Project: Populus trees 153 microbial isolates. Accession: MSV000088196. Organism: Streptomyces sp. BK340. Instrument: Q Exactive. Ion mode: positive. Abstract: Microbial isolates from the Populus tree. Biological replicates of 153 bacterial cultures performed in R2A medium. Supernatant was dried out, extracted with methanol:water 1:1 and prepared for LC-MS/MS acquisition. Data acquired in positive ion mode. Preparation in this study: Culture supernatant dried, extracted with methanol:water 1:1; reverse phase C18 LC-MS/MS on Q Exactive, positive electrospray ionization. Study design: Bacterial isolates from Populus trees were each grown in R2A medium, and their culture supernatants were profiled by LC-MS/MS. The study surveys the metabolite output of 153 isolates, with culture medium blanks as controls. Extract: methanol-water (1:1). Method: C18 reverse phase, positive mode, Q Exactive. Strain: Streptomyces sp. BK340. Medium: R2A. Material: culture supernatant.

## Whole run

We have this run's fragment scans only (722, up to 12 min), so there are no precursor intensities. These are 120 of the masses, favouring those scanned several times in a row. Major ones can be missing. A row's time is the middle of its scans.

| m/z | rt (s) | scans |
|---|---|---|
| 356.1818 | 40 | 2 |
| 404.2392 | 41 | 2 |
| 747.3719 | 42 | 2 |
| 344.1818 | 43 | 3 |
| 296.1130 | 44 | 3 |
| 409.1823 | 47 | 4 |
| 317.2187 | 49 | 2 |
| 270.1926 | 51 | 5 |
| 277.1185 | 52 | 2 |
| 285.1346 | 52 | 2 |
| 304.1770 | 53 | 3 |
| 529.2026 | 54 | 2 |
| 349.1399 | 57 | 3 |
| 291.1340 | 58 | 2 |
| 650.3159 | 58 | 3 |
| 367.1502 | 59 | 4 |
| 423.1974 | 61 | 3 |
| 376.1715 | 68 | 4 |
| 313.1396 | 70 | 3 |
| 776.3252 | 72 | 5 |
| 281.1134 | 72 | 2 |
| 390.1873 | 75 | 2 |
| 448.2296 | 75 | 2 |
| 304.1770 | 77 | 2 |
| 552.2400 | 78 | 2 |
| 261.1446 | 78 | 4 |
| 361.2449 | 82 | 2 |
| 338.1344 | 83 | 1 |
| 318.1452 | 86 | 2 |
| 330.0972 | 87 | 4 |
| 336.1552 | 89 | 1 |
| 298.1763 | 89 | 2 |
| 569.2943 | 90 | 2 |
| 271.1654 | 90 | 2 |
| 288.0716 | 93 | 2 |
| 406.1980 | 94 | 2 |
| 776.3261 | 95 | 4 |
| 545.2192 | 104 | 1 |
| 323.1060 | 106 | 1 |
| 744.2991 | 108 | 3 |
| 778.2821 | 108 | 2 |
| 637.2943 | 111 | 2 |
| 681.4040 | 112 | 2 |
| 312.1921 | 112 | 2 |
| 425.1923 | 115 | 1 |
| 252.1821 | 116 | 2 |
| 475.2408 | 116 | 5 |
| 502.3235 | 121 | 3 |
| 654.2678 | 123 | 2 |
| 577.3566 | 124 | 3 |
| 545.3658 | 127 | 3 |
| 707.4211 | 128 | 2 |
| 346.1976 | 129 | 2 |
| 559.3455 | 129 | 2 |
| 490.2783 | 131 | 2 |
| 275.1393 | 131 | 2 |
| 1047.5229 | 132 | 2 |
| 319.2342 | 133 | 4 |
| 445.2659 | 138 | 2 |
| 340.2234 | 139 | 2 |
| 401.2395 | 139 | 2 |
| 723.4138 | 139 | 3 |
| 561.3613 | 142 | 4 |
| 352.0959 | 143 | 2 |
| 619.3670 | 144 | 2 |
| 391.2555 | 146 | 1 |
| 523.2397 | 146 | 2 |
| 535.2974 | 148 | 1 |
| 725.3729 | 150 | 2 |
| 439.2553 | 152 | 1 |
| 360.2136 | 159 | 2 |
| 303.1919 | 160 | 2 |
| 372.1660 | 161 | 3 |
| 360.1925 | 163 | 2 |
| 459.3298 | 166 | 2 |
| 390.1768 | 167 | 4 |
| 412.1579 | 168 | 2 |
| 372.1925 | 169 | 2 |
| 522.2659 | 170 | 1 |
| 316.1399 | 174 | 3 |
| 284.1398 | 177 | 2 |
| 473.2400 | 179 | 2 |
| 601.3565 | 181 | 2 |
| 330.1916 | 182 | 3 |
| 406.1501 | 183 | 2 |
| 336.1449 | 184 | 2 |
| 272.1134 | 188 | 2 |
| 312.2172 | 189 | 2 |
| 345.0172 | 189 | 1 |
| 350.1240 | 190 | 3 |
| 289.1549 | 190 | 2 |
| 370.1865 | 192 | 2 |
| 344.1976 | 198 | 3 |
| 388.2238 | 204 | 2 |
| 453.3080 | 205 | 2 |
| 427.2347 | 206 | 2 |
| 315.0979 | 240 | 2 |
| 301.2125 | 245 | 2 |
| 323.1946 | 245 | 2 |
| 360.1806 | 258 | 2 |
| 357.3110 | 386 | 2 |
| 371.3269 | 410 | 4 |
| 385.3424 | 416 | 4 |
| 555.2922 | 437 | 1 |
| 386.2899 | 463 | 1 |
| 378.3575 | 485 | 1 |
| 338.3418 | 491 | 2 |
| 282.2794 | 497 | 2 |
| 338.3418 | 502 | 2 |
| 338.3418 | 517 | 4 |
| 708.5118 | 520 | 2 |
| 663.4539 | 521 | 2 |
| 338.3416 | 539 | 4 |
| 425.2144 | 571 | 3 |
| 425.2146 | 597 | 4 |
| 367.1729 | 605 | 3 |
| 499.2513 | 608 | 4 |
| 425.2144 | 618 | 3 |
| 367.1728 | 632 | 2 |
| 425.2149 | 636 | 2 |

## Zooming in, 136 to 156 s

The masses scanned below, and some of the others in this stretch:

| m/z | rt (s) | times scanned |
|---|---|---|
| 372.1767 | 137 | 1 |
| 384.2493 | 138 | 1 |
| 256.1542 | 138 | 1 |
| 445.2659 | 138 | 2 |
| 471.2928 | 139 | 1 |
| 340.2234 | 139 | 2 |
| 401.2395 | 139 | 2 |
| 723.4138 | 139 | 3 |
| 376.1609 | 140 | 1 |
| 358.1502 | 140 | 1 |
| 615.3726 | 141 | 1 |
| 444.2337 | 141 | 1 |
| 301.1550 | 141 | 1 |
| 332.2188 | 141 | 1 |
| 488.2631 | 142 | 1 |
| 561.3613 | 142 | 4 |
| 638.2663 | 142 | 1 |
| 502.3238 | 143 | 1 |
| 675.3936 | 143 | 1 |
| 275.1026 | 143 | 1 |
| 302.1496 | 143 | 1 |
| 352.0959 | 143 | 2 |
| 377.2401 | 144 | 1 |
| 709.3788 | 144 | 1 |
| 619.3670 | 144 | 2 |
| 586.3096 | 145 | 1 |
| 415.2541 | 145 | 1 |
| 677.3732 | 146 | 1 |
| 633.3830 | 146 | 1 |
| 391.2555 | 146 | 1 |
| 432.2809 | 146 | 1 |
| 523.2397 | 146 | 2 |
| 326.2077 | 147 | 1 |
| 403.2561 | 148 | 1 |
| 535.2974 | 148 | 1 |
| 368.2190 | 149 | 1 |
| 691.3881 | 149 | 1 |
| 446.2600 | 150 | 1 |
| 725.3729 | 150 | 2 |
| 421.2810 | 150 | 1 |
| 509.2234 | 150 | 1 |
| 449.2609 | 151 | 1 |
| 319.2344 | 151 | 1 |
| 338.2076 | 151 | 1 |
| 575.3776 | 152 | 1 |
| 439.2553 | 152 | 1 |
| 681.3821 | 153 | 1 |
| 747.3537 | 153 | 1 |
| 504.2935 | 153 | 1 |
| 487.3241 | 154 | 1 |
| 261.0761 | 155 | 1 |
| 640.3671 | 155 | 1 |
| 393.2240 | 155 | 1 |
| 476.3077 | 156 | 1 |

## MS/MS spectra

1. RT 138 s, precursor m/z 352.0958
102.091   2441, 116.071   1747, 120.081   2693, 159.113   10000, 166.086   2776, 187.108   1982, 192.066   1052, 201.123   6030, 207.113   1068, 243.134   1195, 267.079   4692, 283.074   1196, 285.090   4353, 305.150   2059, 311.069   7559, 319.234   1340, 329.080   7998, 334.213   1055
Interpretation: By mass alone: 120.081 C8H10N+, 116.071 C5H10NO2+, 102.091 C5H12NO+. Commonly read as 120.081 (phenylalanine immonium), though other structures fit.

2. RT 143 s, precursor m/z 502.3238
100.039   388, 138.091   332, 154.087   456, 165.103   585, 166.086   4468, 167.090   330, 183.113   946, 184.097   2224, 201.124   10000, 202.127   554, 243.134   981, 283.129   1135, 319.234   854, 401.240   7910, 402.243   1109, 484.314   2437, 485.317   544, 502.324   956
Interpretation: Tentatively NCCCCCN(O)C(=O)CCC(=O)NCCCCCN(O)C(=O)CCC(=O)NCCCCC=O or a related isomer (C23H43N5O7, [M+H]+).
Ranked candidates for C23H43N5O7 [M+H]+:
- NCCCCCN(O)C(=O)CCC(=O)NCCCCCN(O)C(=O)CCC(=O)NCCCCC=O 29%
- not listed 71%
Annotated peaks:
- 154.087 C8H12NO2+
- 165.103 C9H13N2O+
- 166.086 C9H12NO2+
- 183.113 C9H15N2O2+
- 184.097 C9H14NO3+
- 243.134 C11H19N2O4+
- 283.129 C13H19N2O5+
- 319.234 C14H31N4O4+
- 401.240 C18H33N4O6+
- 484.314 C23H42N5O6+ (H2O lost)
- 502.324 C23H44N5O7+ precursor

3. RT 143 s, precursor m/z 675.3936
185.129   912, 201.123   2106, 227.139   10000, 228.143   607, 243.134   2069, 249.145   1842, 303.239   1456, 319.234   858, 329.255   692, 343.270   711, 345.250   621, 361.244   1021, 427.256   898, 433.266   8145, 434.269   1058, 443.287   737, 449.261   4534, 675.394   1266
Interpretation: Likely formula C30H54N6O11 ([M+H]+, ion C30H55N6O11+).
Annotated peaks:
- 185.129 C9H17N2O2+
- 227.139 C11H19N2O3+
- 243.134 C11H19N2O4+
- 249.145 C10H21N2O5+
- 303.239 C14H31N4O3+
- 319.234 C14H31N4O4+
- 329.255 C16H33N4O3+
- 343.270 C17H35N4O3+
- 345.250 C16H33N4O4+
- 361.244 C16H33N4O5+
- 427.256 C20H35N4O6+
- 433.266 C19H37N4O7+
- 449.261 C19H37N4O8+
- 675.394 C30H55N6O11+ precursor

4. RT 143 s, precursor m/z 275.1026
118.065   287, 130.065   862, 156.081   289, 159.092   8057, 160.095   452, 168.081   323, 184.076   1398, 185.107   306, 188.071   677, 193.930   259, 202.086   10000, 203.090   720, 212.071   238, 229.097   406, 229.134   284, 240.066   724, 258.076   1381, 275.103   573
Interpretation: Likely formula C14H14N2O4 ([M+H]+, ion C14H15N2O4+).
Ranked candidates for C14H14N2O4 [M+H]+:
- CC1(C(=O)O)NC(C(=O)O)Cc2c1[nH]c1ccccc21 31%
- O=C(O)CC1NC(C(=O)O)Cc2c1[nH]c1ccccc21 (in silico) 9%
- 3-(1H-indol-3-yl)-2-(2-oxopropanoylamino)propanoic acid, CC(=O)C(=O)NC(Cc1c[nH]c2ccccc12)C(=O)O (in silico) 3%
- not listed 57%
Annotated peaks:
- 130.065 C9H8N+
- 159.092 C10H11N2+
- 184.076 C12H10NO+ (C2H5NO3 lost)
- 188.071 C11H10NO2+ (C3H5NO2 lost)
- 202.086 C12H12NO2+ (C2H3NO2 lost)
- 229.097 C13H13N2O2+ (CH2O2 lost)
- 240.066 C14H10NO3+ (H2O + NH3 lost)
- 258.076 C14H12NO4+ (NH3 lost)
- 275.103 C14H15N2O4+ precursor

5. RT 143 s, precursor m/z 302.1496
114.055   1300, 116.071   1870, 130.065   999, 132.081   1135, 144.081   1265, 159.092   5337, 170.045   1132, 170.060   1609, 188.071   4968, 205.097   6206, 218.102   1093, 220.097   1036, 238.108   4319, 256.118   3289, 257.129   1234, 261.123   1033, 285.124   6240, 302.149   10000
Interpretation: Tentatively prolyltryptophan, O=C(O)C(Cc1c[nH]c2ccccc12)NC(=O)C1CCCN1 or a related isomer (C16H19N3O3, [M+H]+). Class: Carboxylic acids and derivatives.
Ranked candidates for C16H19N3O3 [M+H]+:
- prolyltryptophan, O=C(O)C(Cc1c[nH]c2ccccc12)NC(=O)C1CCCN1 35%
- not listed 65%
Annotated peaks:
- 114.055 C5H8NO2+
- 116.071 C5H10NO2+
- 130.065 C9H8N+
- 132.081 C9H10N+
- 144.081 C10H10N+
- 159.092 C10H11N2+
- 170.060 C11H8NO+
- 188.071 C11H10NO2+
- 205.097 C11H13N2O2+ (C5H7NO lost)
- 220.097 C12H14NO3+ (C4H6N2 lost)
- 257.129 C15H17N2O2+ (CH3NO lost)
- 261.123 C14H17N2O3+ (C2H3N lost)
- 285.124 C16H17N2O3+ (NH3 lost)
- 302.149 C16H20N3O3+ precursor

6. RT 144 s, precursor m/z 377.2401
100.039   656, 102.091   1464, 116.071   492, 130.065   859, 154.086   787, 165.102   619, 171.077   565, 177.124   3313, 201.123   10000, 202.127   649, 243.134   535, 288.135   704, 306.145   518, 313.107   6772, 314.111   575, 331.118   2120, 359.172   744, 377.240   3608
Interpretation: By mass alone: 171.077 C7H11N2O3+, 165.102 C9H13N2O+, 154.086 C8H12NO2+, 130.065 C9H8N+, 102.091 C5H12NO+, 100.039 C4H6NO2+.

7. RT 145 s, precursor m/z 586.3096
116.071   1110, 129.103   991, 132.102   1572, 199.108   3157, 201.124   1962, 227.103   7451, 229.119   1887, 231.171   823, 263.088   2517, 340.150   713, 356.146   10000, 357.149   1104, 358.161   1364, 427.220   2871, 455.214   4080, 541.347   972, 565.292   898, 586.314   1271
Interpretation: Likely formula C26H43N5O10 ([M+H]+, ion C26H44N5O10+).
Annotated peaks:
- 116.071 C5H10NO2+
- 129.103 C6H13N2O+
- 132.102 C6H14NO2+
- 199.108 C9H15N2O3+
- 227.103 C10H15N2O4+
- 229.119 C10H17N2O4+
- 231.171 C11H23N2O3+
- 263.088 C9H15N2O7+
- 340.150 C15H22N3O6+
- 356.146 C15H22N3O7+
- 358.161 C15H24N3O7+
- 427.220 C19H31N4O7+
- 455.214 C20H31N4O8+
- 586.314 C26H44N5O10+ precursor

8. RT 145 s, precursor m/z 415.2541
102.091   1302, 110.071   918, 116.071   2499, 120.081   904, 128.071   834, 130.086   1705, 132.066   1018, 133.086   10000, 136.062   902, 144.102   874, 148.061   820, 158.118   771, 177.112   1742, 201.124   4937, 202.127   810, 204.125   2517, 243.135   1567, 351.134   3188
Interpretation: Likely Nonaethylene glycol, OCCOCCOCCOCCOCCOCCOCCOCCOCCO (C18H38O10, [M+H]+). Some main peaks are unassigned, so the spectrum may be mixed.

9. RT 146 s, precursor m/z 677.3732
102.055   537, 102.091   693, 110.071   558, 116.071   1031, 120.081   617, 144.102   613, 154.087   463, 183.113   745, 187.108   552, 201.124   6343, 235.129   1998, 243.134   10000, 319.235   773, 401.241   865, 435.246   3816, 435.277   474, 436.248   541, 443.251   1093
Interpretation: By mass alone: 144.102 C7H14NO2+, 120.081 C8H10N+, 116.071 C5H10NO2+, 110.071 C5H8N3+, 102.091 C5H12NO+, 102.055 C4H8NO2+. Candidate ion formulas, none certain: C29H53N6O12+, score 0.09.

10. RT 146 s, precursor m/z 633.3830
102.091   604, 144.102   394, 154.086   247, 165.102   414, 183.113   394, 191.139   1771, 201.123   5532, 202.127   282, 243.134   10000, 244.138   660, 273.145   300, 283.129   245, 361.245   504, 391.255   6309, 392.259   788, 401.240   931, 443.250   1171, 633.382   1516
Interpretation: Likely formula C28H52N6O10 ([M+H]+, ion C28H53N6O10+).
Ranked candidates for C28H52N6O10 [M+H]+:
- CC(=O)N(O)CCCCCNC(=O)CCC(=O)N(O)CCCCCNC(=O)CCC(=O)N(O)CCCCCNC(=O)C(C)O (in silico) 20%
- not listed 80%
Annotated peaks:
- 102.091 C5H12NO+
- 165.102 C9H13N2O+
- 191.139 C8H19N2O3+
- 243.134 C11H19N2O4+
- 361.245 C16H33N4O5+
- 391.255 C17H35N4O6+
- 443.250 C20H35N4O7+
- 633.382 C28H53N6O10+ precursor

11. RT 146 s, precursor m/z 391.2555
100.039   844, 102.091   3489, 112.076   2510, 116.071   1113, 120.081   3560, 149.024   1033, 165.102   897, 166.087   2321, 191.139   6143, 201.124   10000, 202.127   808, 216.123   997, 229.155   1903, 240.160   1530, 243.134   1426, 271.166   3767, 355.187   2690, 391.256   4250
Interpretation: Tentative composition C17H35N4O6+. May be an in-source fragment.
Annotated peaks:
- 100.039 C4H6NO2+
- 102.091 C5H12NO+
- 112.076 C6H10NO+
- 116.071 C5H10NO2+
- 120.081 C8H10N+
- 149.024 C8H5O3+
- 165.102 C9H13N2O+
- 166.087 C9H12NO2+
- 191.139 C8H19N2O3+
- 216.123 C10H18NO4+
- 229.155 C11H21N2O3+
- 240.160 C13H22NO3+
- 243.134 C11H19N2O4+
- 271.166 C13H23N2O4+
- 391.256 C17H35N4O6+ precursor

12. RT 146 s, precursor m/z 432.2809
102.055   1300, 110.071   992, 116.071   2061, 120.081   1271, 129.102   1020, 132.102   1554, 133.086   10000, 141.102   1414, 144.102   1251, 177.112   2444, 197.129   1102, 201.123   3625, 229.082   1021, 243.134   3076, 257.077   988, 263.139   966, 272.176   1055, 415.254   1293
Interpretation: Appears at about the same time as scan 8, and together they fit one molecule, C18H38O10, as [M+H]+ there and [M+NH4]+ here. So this ion is probably C18H42NO10+.
Annotated peaks:
- 133.086 C6H13O3+
- 177.112 C8H17O4+
- 415.254 C18H39O10+ (NH3 lost)

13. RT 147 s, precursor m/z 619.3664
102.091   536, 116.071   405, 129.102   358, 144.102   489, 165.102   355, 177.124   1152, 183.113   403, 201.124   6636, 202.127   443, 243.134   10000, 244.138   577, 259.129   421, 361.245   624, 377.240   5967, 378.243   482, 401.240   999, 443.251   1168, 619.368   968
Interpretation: Tentatively CC(=O)N(O)CCCCCNC(=O)CCC(=O)N(O)CCCCCN(O)C(=O)CCC(=O)NCCCCCN(O)C(C)=O or a related isomer (C27H50N6O10, [M+H]+). Class: Fatty Acyls.
Annotated peaks:
- 102.091 C5H12NO+
- 116.071 C5H10NO2+
- 144.102 C7H14NO2+
- 177.124 C7H17N2O3+
- 183.113 C9H15N2O2+
- 243.134 C11H19N2O4+
- 259.129 C11H19N2O5+
- 361.245 C16H33N4O5+
- 377.240 C16H33N4O6+
- 401.240 C18H33N4O6+
- 443.251 C20H35N4O7+
- 619.368 C27H51N6O10+ precursor

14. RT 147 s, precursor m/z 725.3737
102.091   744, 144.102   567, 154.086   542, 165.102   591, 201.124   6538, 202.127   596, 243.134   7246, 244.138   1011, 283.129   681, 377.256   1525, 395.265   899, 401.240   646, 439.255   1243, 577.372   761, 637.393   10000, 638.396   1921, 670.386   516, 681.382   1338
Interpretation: By mass alone: 165.102 C9H13N2O+, 154.086 C8H12NO2+, 144.102 C7H14NO2+, 102.091 C5H12NO+.

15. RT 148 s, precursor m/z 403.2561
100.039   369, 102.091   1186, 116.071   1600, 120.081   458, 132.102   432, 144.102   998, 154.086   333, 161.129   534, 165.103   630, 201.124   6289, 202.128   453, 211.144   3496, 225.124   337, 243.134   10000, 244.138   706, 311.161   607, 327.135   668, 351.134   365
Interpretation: Likely formula C18H34N4O6 ([M+H]+, ion C18H35N4O6+). Class: Polypeptides. A better scan would help confirm this.
Annotated peaks:
- 102.091 C5H12NO+
- 116.071 C5H10NO2+
- 120.081 C8H10N+
- 132.102 C6H14NO2+
- 144.102 C7H14NO2+
- 161.129 C7H17N2O2+
- 165.103 C9H13N2O+
- 211.144 C11H19N2O2+
- 243.134 C11H19N2O4+
- 311.161 C15H23N2O5+

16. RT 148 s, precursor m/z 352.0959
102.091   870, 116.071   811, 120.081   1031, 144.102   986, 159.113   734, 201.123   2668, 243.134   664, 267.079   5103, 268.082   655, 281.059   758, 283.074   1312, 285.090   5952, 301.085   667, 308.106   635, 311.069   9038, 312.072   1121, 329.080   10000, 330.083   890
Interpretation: By mass alone: 144.102 C7H14NO2+, 120.081 C8H10N+, 116.071 C5H10NO2+, 102.091 C5H12NO+.

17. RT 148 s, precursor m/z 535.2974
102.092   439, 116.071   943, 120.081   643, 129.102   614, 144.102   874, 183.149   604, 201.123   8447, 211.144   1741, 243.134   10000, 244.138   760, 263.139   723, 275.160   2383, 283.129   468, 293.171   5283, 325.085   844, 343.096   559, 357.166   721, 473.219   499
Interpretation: By mass alone: 144.102 C7H14NO2+, 129.102 C6H13N2O+, 120.081 C8H10N+, 116.071 C5H10NO2+. Candidate ion formulas, none certain: C23H43N4O10+, score 0.23.

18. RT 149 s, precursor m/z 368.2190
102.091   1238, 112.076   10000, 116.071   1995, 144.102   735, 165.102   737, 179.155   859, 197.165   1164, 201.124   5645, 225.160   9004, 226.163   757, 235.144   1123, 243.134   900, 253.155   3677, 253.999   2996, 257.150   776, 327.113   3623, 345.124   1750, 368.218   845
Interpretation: Likely formula C18H29N3O5 ([M+H]+, ion C18H30N3O5+).
Annotated peaks:
- 102.091 C5H12NO+
- 112.076 C6H10NO+
- 116.071 C5H10NO2+
- 144.102 C7H14NO2+
- 165.102 C9H13N2O+
- 179.155 C11H19N2+
- 197.165 C11H21N2O+
- 225.160 C12H21N2O2+
- 235.144 C13H19N2O2+
- 243.134 C11H19N2O4+
- 253.155 C13H21N2O3+
- 257.150 C12H21N2O4+
- 368.218 C18H30N3O5+ precursor

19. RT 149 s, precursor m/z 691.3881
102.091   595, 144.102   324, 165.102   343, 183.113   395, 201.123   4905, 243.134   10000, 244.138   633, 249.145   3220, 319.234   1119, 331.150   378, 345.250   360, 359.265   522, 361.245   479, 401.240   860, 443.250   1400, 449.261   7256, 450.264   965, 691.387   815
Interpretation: Likely formula C30H54N6O12 ([M+H]+, ion C30H55N6O12+).
Annotated peaks:
- 102.091 C5H12NO+
- 243.134 C11H19N2O4+
- 249.145 C10H21N2O5+
- 319.234 C14H31N4O4+
- 359.265 C17H35N4O4+
- 361.245 C16H33N4O5+
- 449.261 C19H37N4O8+
- 691.387 C30H55N6O12+ precursor

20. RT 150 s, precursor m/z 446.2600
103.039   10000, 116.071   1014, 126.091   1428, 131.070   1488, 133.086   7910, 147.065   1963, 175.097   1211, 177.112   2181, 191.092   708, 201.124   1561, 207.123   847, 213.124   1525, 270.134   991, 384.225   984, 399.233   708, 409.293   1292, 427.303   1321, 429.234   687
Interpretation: Tentative composition C19H36N5O7+. A better scan would help confirm this.
Annotated peaks:
- 103.039 C4H7O3+
- 116.071 C5H10NO2+
- 126.091 C7H12NO+
- 131.070 C6H11O3+
- 133.086 C6H13O3+
- 147.065 C6H11O4+
- 175.097 C8H15O4+
- 177.112 C8H17O4+
- 191.092 C8H15O5+
- 207.123 C9H19O5+
- 213.124 C10H17N2O3+
- 270.134 C13H20NO5+
- 384.225 C17H30N5O5+ (C2H6O2 lost)
- 429.234 C19H33N4O7+ (NH3 lost)

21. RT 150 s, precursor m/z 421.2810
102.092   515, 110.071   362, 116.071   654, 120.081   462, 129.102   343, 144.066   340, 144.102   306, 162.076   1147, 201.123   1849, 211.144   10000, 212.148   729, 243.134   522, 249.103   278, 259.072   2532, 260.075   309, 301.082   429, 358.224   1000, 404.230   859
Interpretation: Tentative composition C22H37N4O4+. A better scan would help confirm this.
Annotated peaks:
- 102.092 C5H12NO+
- 116.071 C5H10NO2+
- 120.081 C8H10N+
- 162.076 C6H12NO4+
- 211.144 C11H19N2O2+
- 243.134 C11H19N2O4+

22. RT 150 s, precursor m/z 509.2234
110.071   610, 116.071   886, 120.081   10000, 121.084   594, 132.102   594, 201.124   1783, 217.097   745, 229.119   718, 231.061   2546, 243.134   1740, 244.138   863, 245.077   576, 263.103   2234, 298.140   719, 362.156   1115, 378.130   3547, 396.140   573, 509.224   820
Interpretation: Likely formula C23H32N4O9 ([M+H]+, ion C23H33N4O9+). Class: Polypeptides.
Annotated peaks:
- 110.071 C5H8N3+
- 116.071 C5H10NO2+
- 120.081 C8H10N+
- 132.102 C6H14NO2+
- 217.097 C12H13N2O2+
- 229.119 C10H17N2O4+
- 231.061 C8H11N2O6+
- 243.134 C11H19N2O4+
- 245.077 C9H13N2O6+
- 263.103 C13H15N2O4+
- 298.140 C13H20N3O5+
- 362.156 C14H24N3O8+
- 378.130 C17H20N3O7+
- 396.140 C17H22N3O8+
- 509.224 C23H33N4O9+ precursor

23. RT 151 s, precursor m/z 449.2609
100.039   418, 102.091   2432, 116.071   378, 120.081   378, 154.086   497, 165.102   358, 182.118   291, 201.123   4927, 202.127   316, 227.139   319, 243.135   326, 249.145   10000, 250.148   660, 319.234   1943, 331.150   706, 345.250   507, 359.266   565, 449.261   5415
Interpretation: Likely formula C19H36N4O8 ([M+H]+, ion C19H37N4O8+). Class: Fatty Acyls.
Annotated peaks:
- 100.039 C4H6NO2+
- 102.091 C5H12NO+
- 154.086 C8H12NO2+
- 249.145 C10H21N2O5+
- 319.234 C14H31N4O4+
- 331.150 C14H23N2O7+
- 345.250 C16H33N4O4+
- 359.266 C17H35N4O4+ (C2H2O4 lost)
- 449.261 C19H37N4O8+ precursor

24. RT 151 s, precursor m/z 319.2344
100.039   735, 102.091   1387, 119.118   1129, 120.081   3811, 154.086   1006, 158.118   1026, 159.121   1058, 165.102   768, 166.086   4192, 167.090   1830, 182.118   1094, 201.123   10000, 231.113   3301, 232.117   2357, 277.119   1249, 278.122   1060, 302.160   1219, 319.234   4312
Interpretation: Tentative composition C14H31N4O4+. May be an in-source fragment.
Annotated peaks:
- 100.039 C4H6NO2+
- 102.091 C5H12NO+
- 119.118 C5H15N2O+
- 120.081 C8H10N+
- 154.086 C8H12NO2+
- 158.118 C8H16NO2+
- 165.102 C9H13N2O+
- 166.086 C9H12NO2+
- 319.234 C14H31N4O4+ precursor

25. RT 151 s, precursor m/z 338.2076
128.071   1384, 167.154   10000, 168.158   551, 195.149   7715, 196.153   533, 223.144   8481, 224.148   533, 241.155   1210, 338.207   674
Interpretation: Likely formula C17H27N3O4 ([M+H]+, ion C17H28N3O4+). Class: Carboxylic acids and derivatives.
Annotated peaks:
- 128.071 C6H10NO2+
- 167.154 C10H19N2+
- 195.149 C11H19N2O+
- 223.144 C12H19N2O2+
- 241.155 C12H21N2O3+ (C5H7NO lost)
- 338.207 C17H28N3O4+ precursor

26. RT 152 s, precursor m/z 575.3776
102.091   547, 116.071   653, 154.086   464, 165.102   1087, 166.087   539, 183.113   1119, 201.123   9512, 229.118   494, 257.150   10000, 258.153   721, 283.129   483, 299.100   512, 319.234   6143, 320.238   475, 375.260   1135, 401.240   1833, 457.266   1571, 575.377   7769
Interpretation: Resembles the [M+H]+ spectrum of deferoxamine (CC(=O)N(O)CCCCCNC(=O)CCC(=O)N(O)CCCCCNC(=O)CCC(=O)N(O)CCCCCN, m/z 561.3606); the precursor differs by +CH2. Ion C26H51N6O8+, neutral C26H50N6O8. Reads as one more CH2 (methylated form or homolog). The formula is firmer than the structure.
Annotated peaks:
- 102.091 C5H12NO+
- 154.086 C8H12NO2+
- 165.102 C9H13N2O+
- 166.087 C9H12NO2+
- 183.113 C9H15N2O2+
- 257.150 C12H21N2O4+
- 283.129 C13H19N2O5+
- 319.234 C14H31N4O4+
- 375.260 C17H35N4O5+
- 401.240 C18H33N4O6+
- 457.266 C21H37N4O7+
- 575.377 C26H51N6O8+ precursor

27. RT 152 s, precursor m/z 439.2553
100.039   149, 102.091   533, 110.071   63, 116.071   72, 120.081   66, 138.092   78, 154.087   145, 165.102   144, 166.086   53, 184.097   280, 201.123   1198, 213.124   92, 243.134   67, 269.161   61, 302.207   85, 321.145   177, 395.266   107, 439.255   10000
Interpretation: Tentative composition C21H35N4O6+.
Annotated peaks:
- 100.039 C4H6NO2+
- 102.091 C5H12NO+
- 110.071 C5H8N3+
- 116.071 C5H10NO2+
- 120.081 C8H10N+
- 138.092 C8H12NO+
- 154.087 C8H12NO2+
- 165.102 C9H13N2O+
- 166.086 C9H12NO2+
- 184.097 C9H14NO3+
- 213.124 C10H17N2O3+
- 243.134 C11H19N2O4+
- 269.161 C12H21N4O3+
- 302.207 C14H28N3O4+
- 321.145 C16H21N2O5+
- 395.266 C20H35N4O4+ (CO2 lost)
- 439.255 C21H35N4O6+ precursor

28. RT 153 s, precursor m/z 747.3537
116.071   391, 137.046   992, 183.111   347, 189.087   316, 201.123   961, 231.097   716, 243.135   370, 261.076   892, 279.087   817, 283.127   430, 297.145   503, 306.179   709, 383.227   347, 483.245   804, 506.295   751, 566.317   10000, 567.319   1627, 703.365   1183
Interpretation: Losses from the precursor: CO2 to 703.365. By mass alone: 137.046 C5H5N4O+.

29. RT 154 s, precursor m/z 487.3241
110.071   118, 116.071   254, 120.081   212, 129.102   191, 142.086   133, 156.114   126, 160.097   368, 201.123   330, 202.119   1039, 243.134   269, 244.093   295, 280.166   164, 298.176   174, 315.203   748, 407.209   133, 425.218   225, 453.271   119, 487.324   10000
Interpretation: Likely formula C22H42N6O6 ([M+H]+, ion C22H43N6O6+). A better scan would help confirm this.
Annotated peaks:
- 110.071 C5H8N3+
- 116.071 C5H10NO2+
- 120.081 C8H10N+
- 129.102 C6H13N2O+
- 142.086 C7H12NO2+
- 156.114 C7H14N3O+
- 160.097 C7H14NO3+
- 202.119 C8H16N3O3+
- 243.134 C11H19N2O4+
- 244.093 C9H14N3O5+
- 280.166 C14H22N3O3+
- 298.176 C14H24N3O4+
- 315.203 C14H27N4O4+
- 487.324 C22H43N6O6+ precursor

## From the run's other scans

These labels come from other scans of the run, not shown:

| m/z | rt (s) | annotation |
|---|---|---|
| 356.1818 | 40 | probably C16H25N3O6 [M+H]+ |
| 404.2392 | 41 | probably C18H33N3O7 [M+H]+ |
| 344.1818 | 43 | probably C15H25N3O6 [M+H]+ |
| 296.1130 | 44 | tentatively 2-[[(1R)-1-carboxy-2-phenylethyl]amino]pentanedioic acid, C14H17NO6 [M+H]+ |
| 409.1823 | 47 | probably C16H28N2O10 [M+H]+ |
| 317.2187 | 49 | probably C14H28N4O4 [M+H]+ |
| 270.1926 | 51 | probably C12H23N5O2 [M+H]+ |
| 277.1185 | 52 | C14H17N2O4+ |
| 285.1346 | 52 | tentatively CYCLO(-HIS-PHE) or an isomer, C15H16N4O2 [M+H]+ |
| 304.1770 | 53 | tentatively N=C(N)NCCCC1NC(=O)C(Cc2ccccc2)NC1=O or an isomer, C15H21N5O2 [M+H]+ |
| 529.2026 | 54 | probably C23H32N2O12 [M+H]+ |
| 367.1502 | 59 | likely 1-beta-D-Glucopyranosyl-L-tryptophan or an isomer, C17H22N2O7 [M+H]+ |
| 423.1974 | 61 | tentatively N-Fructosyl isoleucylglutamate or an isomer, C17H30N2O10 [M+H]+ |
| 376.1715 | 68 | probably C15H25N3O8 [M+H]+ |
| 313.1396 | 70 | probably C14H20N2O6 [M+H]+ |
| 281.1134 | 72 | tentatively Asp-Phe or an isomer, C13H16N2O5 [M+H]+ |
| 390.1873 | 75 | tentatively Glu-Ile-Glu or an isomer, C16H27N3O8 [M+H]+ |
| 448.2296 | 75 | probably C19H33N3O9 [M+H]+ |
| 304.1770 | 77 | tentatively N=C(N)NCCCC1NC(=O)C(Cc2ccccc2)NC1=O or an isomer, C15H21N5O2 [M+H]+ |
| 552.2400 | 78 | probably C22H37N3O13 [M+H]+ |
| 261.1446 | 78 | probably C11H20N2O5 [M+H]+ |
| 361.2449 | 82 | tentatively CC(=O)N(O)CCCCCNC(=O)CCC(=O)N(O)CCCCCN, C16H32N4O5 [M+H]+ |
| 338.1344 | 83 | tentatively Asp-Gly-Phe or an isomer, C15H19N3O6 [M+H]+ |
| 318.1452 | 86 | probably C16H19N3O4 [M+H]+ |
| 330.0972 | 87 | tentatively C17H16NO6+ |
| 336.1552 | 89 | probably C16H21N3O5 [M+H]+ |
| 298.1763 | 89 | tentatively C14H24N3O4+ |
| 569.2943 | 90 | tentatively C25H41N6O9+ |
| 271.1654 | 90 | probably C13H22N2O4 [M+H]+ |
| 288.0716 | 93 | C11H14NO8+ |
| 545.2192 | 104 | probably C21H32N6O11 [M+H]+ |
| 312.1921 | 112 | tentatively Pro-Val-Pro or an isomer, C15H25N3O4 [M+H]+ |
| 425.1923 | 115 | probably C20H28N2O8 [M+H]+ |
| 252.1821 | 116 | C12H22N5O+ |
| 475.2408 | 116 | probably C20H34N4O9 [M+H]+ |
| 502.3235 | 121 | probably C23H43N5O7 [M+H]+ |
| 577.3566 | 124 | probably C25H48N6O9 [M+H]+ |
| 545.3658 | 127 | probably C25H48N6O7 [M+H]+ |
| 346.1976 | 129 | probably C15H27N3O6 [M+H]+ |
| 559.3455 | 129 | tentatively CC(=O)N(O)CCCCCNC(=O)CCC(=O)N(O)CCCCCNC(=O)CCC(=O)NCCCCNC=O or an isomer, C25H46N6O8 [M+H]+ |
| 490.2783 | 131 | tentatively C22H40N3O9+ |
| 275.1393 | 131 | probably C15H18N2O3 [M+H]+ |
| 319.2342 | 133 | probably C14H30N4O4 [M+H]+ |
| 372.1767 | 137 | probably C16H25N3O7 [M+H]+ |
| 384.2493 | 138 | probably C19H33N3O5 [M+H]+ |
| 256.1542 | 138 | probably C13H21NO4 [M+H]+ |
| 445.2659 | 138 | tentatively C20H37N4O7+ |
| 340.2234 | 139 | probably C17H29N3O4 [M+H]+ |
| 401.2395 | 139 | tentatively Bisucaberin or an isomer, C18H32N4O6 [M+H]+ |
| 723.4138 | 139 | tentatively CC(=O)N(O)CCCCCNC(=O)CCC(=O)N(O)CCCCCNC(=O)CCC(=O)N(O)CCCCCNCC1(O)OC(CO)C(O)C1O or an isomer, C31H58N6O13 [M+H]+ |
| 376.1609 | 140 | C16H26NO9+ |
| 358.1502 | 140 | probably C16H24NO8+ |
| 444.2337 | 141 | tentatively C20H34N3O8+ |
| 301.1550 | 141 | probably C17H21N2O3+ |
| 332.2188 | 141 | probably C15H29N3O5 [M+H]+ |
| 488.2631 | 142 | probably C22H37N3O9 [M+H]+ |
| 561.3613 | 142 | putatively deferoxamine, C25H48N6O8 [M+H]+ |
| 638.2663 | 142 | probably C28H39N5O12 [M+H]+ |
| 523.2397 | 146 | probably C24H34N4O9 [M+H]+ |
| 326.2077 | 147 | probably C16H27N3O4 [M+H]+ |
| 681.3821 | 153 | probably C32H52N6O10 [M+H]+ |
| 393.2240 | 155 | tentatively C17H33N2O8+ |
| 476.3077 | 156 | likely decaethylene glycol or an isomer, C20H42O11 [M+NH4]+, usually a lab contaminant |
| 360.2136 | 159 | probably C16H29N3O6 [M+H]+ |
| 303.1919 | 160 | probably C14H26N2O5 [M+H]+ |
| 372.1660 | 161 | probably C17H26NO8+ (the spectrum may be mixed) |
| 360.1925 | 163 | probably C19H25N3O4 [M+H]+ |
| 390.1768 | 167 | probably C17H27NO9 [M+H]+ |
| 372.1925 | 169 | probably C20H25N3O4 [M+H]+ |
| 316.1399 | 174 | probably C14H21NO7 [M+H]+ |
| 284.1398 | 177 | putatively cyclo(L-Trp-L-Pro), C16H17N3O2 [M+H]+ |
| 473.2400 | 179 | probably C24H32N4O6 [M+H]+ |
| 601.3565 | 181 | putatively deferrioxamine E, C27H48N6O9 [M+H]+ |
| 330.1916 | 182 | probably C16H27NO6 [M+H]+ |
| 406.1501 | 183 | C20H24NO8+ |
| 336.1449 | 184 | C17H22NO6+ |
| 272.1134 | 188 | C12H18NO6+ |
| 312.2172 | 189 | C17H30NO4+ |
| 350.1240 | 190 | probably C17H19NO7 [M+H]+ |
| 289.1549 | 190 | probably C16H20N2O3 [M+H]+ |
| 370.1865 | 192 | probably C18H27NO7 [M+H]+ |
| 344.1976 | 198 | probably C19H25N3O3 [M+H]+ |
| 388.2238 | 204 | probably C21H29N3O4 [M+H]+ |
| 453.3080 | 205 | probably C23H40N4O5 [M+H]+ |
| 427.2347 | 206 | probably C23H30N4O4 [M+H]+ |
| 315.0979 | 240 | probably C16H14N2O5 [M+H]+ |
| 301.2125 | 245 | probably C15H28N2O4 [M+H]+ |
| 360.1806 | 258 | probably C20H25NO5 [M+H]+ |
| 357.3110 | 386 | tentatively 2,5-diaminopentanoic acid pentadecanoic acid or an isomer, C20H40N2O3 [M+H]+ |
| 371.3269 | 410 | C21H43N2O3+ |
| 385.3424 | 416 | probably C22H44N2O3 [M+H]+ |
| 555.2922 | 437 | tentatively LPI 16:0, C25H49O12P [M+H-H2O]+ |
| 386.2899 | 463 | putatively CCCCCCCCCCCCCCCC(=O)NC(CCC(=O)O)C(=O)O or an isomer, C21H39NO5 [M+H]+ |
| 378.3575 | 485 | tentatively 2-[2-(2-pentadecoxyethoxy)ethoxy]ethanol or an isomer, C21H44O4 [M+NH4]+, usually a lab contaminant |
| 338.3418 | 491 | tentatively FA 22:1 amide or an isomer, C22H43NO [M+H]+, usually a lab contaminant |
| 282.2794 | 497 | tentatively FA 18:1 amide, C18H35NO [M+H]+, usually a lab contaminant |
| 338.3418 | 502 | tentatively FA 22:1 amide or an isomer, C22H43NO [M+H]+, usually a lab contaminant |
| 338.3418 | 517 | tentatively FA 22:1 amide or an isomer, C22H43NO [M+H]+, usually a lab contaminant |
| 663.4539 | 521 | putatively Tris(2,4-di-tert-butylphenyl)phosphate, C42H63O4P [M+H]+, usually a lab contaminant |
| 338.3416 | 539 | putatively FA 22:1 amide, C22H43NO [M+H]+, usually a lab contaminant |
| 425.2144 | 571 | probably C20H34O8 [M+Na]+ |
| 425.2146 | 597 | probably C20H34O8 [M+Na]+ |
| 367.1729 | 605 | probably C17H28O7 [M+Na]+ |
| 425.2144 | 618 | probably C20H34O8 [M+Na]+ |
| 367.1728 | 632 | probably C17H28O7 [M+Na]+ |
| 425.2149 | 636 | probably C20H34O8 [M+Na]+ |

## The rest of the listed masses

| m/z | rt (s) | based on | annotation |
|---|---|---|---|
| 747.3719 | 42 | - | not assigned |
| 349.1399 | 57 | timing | probably [M+H-H2O]+ of the molecule that gives 367.1502 (likely 1-beta-D-Glucopyranosyl-L-tryptophan or an isomer) |
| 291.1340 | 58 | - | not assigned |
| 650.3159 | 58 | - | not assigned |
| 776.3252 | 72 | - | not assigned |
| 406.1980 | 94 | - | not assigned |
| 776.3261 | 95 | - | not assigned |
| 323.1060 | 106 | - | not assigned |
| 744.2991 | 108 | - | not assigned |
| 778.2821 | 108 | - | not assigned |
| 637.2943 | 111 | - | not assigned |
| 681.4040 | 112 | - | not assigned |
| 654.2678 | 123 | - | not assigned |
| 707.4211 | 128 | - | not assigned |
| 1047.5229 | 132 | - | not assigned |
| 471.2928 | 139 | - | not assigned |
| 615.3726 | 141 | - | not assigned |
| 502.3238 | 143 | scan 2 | tentatively NCCCCCN(O)C(=O)CCC(=O)NCCCCCN(O)C(=O)CCC(=O)NCCCCC=O or an isomer, C23H43N5O7 [M+H]+ |
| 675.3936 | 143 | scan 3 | probably C30H54N6O11 [M+H]+ |
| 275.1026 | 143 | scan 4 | probably C14H14N2O4 [M+H]+ |
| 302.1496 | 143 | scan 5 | tentatively prolyltryptophan or an isomer, C16H19N3O3 [M+H]+ |
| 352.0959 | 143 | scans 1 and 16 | not assigned |
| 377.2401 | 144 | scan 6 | not assigned |
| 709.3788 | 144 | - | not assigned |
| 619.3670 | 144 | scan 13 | tentatively CC(=O)N(O)CCCCCNC(=O)CCC(=O)N(O)CCCCCN(O)C(=O)CCC(=O)NCCCCCN(O)C(C)=O or an isomer, C27H50N6O10 [M+H]+ |
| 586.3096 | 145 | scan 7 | probably C26H43N5O10 [M+H]+ |
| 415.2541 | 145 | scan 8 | likely Nonaethylene glycol, C18H38O10 [M+H]+ (the spectrum may be mixed), usually a lab contaminant |
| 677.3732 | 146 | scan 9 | not assigned |
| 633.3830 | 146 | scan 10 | probably C28H52N6O10 [M+H]+ |
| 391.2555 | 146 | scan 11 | tentatively C17H35N4O6+ |
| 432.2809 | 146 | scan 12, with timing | probably [M+NH4]+ of the molecule that gives 415.2541 (likely Nonaethylene glycol), usually a lab contaminant |
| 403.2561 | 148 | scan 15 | probably C18H34N4O6 [M+H]+ |
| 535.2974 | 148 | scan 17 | not assigned |
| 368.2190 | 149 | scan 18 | probably C18H29N3O5 [M+H]+ |
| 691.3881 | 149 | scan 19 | probably C30H54N6O12 [M+H]+ |
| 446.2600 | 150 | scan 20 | tentatively C19H36N5O7+ |
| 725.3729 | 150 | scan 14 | not assigned |
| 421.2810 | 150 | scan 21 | tentatively C22H37N4O4+ |
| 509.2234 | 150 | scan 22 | probably C23H32N4O9 [M+H]+ |
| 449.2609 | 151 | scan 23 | probably C19H36N4O8 [M+H]+ |
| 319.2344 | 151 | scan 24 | tentatively C14H31N4O4+ |
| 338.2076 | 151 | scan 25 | probably C17H27N3O4 [M+H]+ |
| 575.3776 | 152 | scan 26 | probably C26H50N6O8 [M+H]+ |
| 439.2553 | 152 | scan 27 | tentatively C21H35N4O6+ |
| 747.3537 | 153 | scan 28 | not assigned |
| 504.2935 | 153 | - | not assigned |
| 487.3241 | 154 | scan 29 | probably C22H42N6O6 [M+H]+ |
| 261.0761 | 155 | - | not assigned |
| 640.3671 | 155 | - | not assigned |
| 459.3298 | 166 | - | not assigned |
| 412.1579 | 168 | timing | probably [M+Na]+ of the molecule that gives 390.1768 (C17H27NO9) |
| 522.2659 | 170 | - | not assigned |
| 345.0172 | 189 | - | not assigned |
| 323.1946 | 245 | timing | probably [M+Na]+ of the molecule that gives 301.2125 (C15H28N2O4) |
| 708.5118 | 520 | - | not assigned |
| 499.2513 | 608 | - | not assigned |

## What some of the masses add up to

- At 59 s, 2 masses probably come from one molecule, likely 1-beta-D-Glucopyranosyl-L-tryptophan or an isomer (C17H22N2O7): 367.1502 [M+H]+ and 349.1399 [M+H-H2O]+.
- At 145 s, 2 masses probably come from one molecule, likely Nonaethylene glycol (C18H38O10), usually a lab contaminant: 415.2541 [M+H]+ and 432.2809 [M+NH4]+.
- At 167 s, 2 masses probably come from one molecule, C17H27NO9: 390.1768 [M+H]+ and 412.1579 [M+Na]+.
- At 245 s, 2 masses probably come from one molecule, C15H28N2O4: 301.2125 [M+H]+ and 323.1946 [M+Na]+.